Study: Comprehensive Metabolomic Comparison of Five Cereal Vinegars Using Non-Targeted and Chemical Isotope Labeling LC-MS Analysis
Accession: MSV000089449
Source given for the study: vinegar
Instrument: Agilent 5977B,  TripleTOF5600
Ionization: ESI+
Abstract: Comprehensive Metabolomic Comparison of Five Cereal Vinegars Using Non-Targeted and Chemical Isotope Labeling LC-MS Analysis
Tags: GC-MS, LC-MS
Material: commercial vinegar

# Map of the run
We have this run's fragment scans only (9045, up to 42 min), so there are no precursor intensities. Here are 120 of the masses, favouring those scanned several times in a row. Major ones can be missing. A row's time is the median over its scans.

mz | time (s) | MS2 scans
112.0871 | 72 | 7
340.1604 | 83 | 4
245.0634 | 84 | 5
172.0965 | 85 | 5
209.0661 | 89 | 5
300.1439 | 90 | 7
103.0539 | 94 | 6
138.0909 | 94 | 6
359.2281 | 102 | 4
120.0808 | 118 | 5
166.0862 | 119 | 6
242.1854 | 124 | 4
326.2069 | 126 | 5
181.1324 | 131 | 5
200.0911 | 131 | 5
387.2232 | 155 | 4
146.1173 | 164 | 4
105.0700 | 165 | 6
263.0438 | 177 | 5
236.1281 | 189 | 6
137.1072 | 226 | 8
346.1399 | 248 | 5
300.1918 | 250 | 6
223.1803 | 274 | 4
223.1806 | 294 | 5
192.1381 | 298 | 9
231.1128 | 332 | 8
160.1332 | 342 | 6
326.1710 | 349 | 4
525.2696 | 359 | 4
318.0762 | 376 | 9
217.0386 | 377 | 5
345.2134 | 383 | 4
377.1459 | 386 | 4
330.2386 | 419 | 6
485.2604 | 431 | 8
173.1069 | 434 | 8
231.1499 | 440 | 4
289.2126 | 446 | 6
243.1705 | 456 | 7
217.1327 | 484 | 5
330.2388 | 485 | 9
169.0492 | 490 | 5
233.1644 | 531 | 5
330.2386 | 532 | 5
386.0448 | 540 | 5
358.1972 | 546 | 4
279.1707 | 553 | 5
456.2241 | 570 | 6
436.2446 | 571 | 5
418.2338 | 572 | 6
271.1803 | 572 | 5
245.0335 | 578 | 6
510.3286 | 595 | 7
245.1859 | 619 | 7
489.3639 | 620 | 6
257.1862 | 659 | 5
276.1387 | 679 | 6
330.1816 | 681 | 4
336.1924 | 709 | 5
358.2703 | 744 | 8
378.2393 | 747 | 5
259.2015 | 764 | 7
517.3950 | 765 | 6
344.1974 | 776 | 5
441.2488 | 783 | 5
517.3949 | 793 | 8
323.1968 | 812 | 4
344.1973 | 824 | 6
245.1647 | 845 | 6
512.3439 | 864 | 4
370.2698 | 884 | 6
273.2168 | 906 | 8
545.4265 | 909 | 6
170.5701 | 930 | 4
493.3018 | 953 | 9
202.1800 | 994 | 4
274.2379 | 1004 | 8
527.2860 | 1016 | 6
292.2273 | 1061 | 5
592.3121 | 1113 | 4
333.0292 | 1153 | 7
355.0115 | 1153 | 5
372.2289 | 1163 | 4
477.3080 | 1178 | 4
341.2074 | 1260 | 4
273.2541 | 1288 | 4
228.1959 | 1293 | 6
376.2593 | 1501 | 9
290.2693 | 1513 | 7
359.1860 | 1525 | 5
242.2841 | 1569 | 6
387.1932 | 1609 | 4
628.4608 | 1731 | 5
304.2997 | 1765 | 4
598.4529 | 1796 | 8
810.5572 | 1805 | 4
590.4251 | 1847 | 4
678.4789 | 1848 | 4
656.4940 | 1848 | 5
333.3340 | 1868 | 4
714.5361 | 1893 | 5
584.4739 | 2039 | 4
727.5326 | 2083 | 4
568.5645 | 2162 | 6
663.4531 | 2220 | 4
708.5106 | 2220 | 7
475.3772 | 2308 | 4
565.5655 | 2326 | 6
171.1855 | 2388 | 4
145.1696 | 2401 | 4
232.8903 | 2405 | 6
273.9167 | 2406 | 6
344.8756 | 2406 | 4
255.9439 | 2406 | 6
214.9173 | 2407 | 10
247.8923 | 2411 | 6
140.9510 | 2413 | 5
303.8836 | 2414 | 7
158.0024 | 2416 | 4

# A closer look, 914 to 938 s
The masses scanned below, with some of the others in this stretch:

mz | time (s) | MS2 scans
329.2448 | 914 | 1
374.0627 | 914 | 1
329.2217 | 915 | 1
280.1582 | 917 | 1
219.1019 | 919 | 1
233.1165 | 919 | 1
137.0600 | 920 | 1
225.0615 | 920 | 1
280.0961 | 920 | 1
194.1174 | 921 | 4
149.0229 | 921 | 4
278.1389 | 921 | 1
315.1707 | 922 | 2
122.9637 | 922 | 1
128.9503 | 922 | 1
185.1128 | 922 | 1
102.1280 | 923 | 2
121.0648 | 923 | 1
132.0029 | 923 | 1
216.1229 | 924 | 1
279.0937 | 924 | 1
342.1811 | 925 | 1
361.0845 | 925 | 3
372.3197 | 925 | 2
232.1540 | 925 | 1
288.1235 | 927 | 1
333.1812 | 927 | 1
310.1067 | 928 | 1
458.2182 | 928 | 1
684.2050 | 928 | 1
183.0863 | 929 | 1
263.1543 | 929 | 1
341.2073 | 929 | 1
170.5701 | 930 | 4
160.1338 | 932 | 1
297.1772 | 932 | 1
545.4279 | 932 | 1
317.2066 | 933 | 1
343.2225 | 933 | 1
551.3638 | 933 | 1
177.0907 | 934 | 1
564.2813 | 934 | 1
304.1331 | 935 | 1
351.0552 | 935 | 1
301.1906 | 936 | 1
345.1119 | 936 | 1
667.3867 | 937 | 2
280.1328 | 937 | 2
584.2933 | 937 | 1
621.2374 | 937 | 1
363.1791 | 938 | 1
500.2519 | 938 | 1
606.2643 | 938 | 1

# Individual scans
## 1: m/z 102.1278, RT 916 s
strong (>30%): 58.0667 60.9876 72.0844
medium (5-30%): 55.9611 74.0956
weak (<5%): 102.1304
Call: Best ion formula, uncertain: C6H16N+. This spectrum alone may not be enough to confirm it. Some main peaks are unassigned, so the spectrum may be mixed.

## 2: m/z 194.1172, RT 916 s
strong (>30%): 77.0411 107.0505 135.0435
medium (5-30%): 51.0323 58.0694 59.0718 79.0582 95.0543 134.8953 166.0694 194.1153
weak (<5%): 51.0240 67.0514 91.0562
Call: Best ion formula, uncertain: C11H16NO2+. Another ion of the same compound would help confirm this.
Peak formulas, by exact mass:
- 51.0240 C4H3+
- 107.0505 C7H7O+ (C4H9NO lost)
- 135.0435 C8H7O2+ (C3H9N lost)

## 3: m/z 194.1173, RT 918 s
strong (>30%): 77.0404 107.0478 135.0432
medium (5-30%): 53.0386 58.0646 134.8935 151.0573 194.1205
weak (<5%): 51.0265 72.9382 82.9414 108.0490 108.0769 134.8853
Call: Best ion formula, uncertain: C11H16NO2+. Another ion of the same compound would help confirm this.

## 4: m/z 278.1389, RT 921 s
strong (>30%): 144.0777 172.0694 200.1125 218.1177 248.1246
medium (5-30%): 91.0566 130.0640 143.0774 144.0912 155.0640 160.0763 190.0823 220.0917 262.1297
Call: C15H20NO4+; most likely C15H19NO4 as [M+H]+. No structure assigned.

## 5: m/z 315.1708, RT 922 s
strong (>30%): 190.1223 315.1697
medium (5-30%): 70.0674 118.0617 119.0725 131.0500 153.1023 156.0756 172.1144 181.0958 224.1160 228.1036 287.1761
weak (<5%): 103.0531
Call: C18H23N2O3+; most likely C18H22N2O3 as [M+H]+. No structure assigned.
Peak formulas, by exact mass:
- 119.0725 C8H9N+•
- 131.0500 C9H7O+
- 153.1023 C8H13N2O+
- 190.1223 C12H16NO+
- 228.1036 C14H14NO2+ (C4H9NO lost)
- 287.1761 C17H23N2O2+ (CO lost)
- 315.1697 C18H23N2O3+ precursor

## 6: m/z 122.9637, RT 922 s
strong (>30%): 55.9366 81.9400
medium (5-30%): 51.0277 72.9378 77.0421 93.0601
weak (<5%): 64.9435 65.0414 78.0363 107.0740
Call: Reads as inorganic or metal-containing ion.

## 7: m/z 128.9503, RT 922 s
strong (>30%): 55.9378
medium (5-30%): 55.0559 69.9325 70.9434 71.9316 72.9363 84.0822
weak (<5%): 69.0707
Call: Reads as inorganic or metal-containing ion.

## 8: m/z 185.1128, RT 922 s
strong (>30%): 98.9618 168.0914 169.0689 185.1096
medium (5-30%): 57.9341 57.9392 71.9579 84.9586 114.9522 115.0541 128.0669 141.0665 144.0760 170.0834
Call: Unassigned.

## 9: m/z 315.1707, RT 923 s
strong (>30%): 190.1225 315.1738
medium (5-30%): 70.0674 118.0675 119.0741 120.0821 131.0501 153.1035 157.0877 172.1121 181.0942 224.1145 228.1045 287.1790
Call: Fragments with one fitting formula: 172.1121 C12H14N+, 153.1035 C8H13N2O+, 120.0821 C8H10N+.

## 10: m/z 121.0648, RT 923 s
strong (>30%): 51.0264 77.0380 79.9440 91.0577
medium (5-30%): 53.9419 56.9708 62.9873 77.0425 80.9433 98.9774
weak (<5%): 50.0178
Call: The ion is C8H9O+. Some main peaks are unassigned, so the spectrum may be mixed.

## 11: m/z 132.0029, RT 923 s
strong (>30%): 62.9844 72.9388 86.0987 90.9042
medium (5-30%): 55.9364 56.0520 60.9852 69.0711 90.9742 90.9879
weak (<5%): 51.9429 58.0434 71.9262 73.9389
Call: Reads as inorganic or metal-containing ion.

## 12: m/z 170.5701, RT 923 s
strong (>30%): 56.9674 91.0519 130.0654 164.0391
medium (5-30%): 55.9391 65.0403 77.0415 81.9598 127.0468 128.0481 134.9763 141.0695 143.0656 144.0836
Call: Not annotated.

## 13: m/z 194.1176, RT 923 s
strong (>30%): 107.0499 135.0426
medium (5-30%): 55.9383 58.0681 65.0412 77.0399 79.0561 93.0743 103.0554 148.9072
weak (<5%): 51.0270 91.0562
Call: Best ion formula, uncertain: C11H16NO2+. Another ion of the same compound would help confirm this.

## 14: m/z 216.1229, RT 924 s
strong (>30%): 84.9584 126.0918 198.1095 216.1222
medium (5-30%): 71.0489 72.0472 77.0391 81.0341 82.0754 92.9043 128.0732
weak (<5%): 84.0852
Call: Best ion formula, uncertain: C10H18NO4+. This spectrum alone may not be enough to confirm it.

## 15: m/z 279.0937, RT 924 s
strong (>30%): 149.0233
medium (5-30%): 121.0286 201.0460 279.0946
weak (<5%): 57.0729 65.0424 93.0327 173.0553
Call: The ion is C18H16OP+. Some main peaks are unassigned, so the spectrum may be mixed.

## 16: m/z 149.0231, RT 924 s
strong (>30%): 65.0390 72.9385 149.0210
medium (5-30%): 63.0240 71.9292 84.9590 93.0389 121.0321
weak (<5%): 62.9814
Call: The ion is C8H5O3+.
Peak formulas, by exact mass:
- 63.0240 C5H3+ (C3H2O3 lost)
- 65.0390 C5H5+ (C3O3 lost)

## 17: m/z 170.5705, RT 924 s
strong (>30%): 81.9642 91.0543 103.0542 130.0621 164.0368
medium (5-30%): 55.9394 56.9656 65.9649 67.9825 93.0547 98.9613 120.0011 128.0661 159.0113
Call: No confident match or formula.

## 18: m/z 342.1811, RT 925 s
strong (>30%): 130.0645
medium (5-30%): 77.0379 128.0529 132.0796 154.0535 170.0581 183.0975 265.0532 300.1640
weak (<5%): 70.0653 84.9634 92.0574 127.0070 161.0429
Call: C19H24N3O3+; most likely C19H23N3O3 as [M+H]+. No structure assigned.
Peak formulas, by exact mass:
- 77.0379 C6H5+
- 130.0645 C9H8N+

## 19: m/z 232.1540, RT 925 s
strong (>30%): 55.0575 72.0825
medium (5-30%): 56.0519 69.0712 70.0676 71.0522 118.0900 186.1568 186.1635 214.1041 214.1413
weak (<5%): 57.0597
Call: The ion is C11H22NO4+. A better scan would help confirm this. Some main peaks are unassigned, so the spectrum may be mixed.

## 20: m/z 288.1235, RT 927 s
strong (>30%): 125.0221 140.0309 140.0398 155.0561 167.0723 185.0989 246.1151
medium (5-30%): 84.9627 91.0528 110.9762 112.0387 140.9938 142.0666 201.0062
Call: Neutral losses: C2H2O to 246.1151, C6H10O4 to 142.0666.

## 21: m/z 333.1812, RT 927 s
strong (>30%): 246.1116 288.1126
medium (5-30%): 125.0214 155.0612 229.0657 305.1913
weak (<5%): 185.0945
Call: Best ion formula, uncertain: C18H25N2O4+.
Peak formulas, by exact mass:
- 155.0612 C10H7N2+
- 246.1116 C14H16NO3+ (C4H9NO lost)

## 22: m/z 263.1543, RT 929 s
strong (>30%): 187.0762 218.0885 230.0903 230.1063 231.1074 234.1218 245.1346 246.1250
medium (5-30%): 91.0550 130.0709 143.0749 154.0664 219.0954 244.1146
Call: Best ion formula, uncertain: C18H19N2+. Some main peaks are unassigned, so the spectrum may be mixed.

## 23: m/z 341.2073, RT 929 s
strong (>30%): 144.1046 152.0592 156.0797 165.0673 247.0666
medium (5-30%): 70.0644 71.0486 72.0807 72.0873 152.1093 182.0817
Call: C17H29N2O5+; most likely C17H28N2O5 as [M+H]+. No structure assigned. A better scan would help confirm this.
Structure candidates for C17H28N2O5 [M+H]+, most likely first:
- Perindoprilat, CCCC(NC(C)C(=O)N1C(C(=O)O)CC2CCCCC21)C(=O)O: 0.17
- CCOC(=O)C(C)NC(C)C(=O)N1C(C(=O)O)CC2CCCCC21: 0.10
- something else: 0.73
Peak formulas, by exact mass:
- 70.0644 C4H8N+
- 71.0486 C4H7O+
- 72.0807 C4H10N+
- 152.0592 C7H8N2O2+•
- 165.0673 C8H9N2O2+
- 182.0817 C9H12NO3+

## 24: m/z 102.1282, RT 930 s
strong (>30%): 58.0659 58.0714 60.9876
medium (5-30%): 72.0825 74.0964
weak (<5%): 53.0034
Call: Best ion formula, uncertain: C6H16N+. This spectrum alone may not be enough to confirm it.
Structure candidates, most likely first:
- Triethylamine, CCN(CC)CC as [M+H]+: 0.21
- hexylamine, CCCCCCN as [M+H]+: 0.06
- diethyl(dimethyl)azanium, CC[N+](C)(C)CC as [M]+: 0.03
- something else: 0.70
Peak formulas, by exact mass:
- 58.0659 C3H8N+ (C3H8 lost)
- 74.0964 C4H12N+ (C2H4 lost)

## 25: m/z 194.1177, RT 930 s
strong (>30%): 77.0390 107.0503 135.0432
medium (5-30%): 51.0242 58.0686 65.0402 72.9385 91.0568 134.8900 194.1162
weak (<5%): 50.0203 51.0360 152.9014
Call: Best ion formula, uncertain: C11H16NO2+. Another ion of the same compound would help confirm this.
Peak formulas, by exact mass:
- 77.0390 C6H5+
- 107.0503 C7H7O+ (C4H9NO lost)
- 135.0432 C8H7O2+ (C3H9N lost)
- 194.1162 C11H16NO2+ precursor

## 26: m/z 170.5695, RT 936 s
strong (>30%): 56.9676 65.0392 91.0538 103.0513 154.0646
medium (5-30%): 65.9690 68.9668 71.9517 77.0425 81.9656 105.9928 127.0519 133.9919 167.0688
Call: No confident match or formula.

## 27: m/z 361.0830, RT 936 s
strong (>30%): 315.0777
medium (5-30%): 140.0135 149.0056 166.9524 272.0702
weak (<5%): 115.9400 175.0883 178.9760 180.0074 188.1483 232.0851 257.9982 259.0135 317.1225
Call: Neutral losses: CH2O2 to 315.0777. Tentative formulas, best first: C15H18N2NaO5S+ 0.09.

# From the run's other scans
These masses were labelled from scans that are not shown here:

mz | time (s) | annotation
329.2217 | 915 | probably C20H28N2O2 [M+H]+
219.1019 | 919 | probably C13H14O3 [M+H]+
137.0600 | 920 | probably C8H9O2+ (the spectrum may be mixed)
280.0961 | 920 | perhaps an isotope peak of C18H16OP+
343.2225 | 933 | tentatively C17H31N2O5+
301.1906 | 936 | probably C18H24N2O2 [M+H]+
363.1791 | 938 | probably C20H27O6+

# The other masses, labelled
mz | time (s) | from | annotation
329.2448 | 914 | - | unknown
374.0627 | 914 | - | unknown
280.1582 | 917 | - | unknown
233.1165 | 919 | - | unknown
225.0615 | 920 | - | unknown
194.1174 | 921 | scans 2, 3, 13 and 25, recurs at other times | tentatively C11H16NO2+ (perhaps background, or a peak's tail)
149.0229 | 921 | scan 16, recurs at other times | C8H5O3+ (perhaps background, or a peak's tail)
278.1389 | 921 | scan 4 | probably C15H19NO4 [M+H]+
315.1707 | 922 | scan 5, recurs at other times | probably C18H22N2O3 [M+H]+ (perhaps background, or a peak's tail)
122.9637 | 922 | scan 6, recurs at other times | probably an inorganic or metal-containing ion (perhaps background, or a peak's tail)
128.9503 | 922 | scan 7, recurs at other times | probably an inorganic or metal-containing ion (perhaps background, or a peak's tail)
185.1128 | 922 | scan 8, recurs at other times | unknown (perhaps background, or a peak's tail)
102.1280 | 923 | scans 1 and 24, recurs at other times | tentatively C6H16N+ (the spectrum may be mixed) (perhaps background, or a peak's tail)
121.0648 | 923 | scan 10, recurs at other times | probably C8H9O+ (the spectrum may be mixed) (perhaps background, or a peak's tail)
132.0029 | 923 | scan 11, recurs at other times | probably an inorganic or metal-containing ion (perhaps background, or a peak's tail)
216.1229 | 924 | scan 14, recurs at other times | tentatively C10H18NO4+ (perhaps background, or a peak's tail)
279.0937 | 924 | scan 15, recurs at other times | probably C18H16OP+ (the spectrum may be mixed) (perhaps background, or a peak's tail)
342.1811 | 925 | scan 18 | probably C19H23N3O3 [M+H]+
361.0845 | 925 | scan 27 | unknown
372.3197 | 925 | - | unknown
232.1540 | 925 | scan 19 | probably C11H22NO4+ (the spectrum may be mixed)
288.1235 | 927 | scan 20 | unknown
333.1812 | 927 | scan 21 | tentatively C18H25N2O4+
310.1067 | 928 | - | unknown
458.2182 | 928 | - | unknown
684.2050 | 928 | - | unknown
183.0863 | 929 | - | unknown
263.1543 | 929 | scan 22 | tentatively C18H19N2+ (the spectrum may be mixed)
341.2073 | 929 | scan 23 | probably C17H28N2O5 [M+H]+
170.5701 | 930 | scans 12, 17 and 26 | unknown
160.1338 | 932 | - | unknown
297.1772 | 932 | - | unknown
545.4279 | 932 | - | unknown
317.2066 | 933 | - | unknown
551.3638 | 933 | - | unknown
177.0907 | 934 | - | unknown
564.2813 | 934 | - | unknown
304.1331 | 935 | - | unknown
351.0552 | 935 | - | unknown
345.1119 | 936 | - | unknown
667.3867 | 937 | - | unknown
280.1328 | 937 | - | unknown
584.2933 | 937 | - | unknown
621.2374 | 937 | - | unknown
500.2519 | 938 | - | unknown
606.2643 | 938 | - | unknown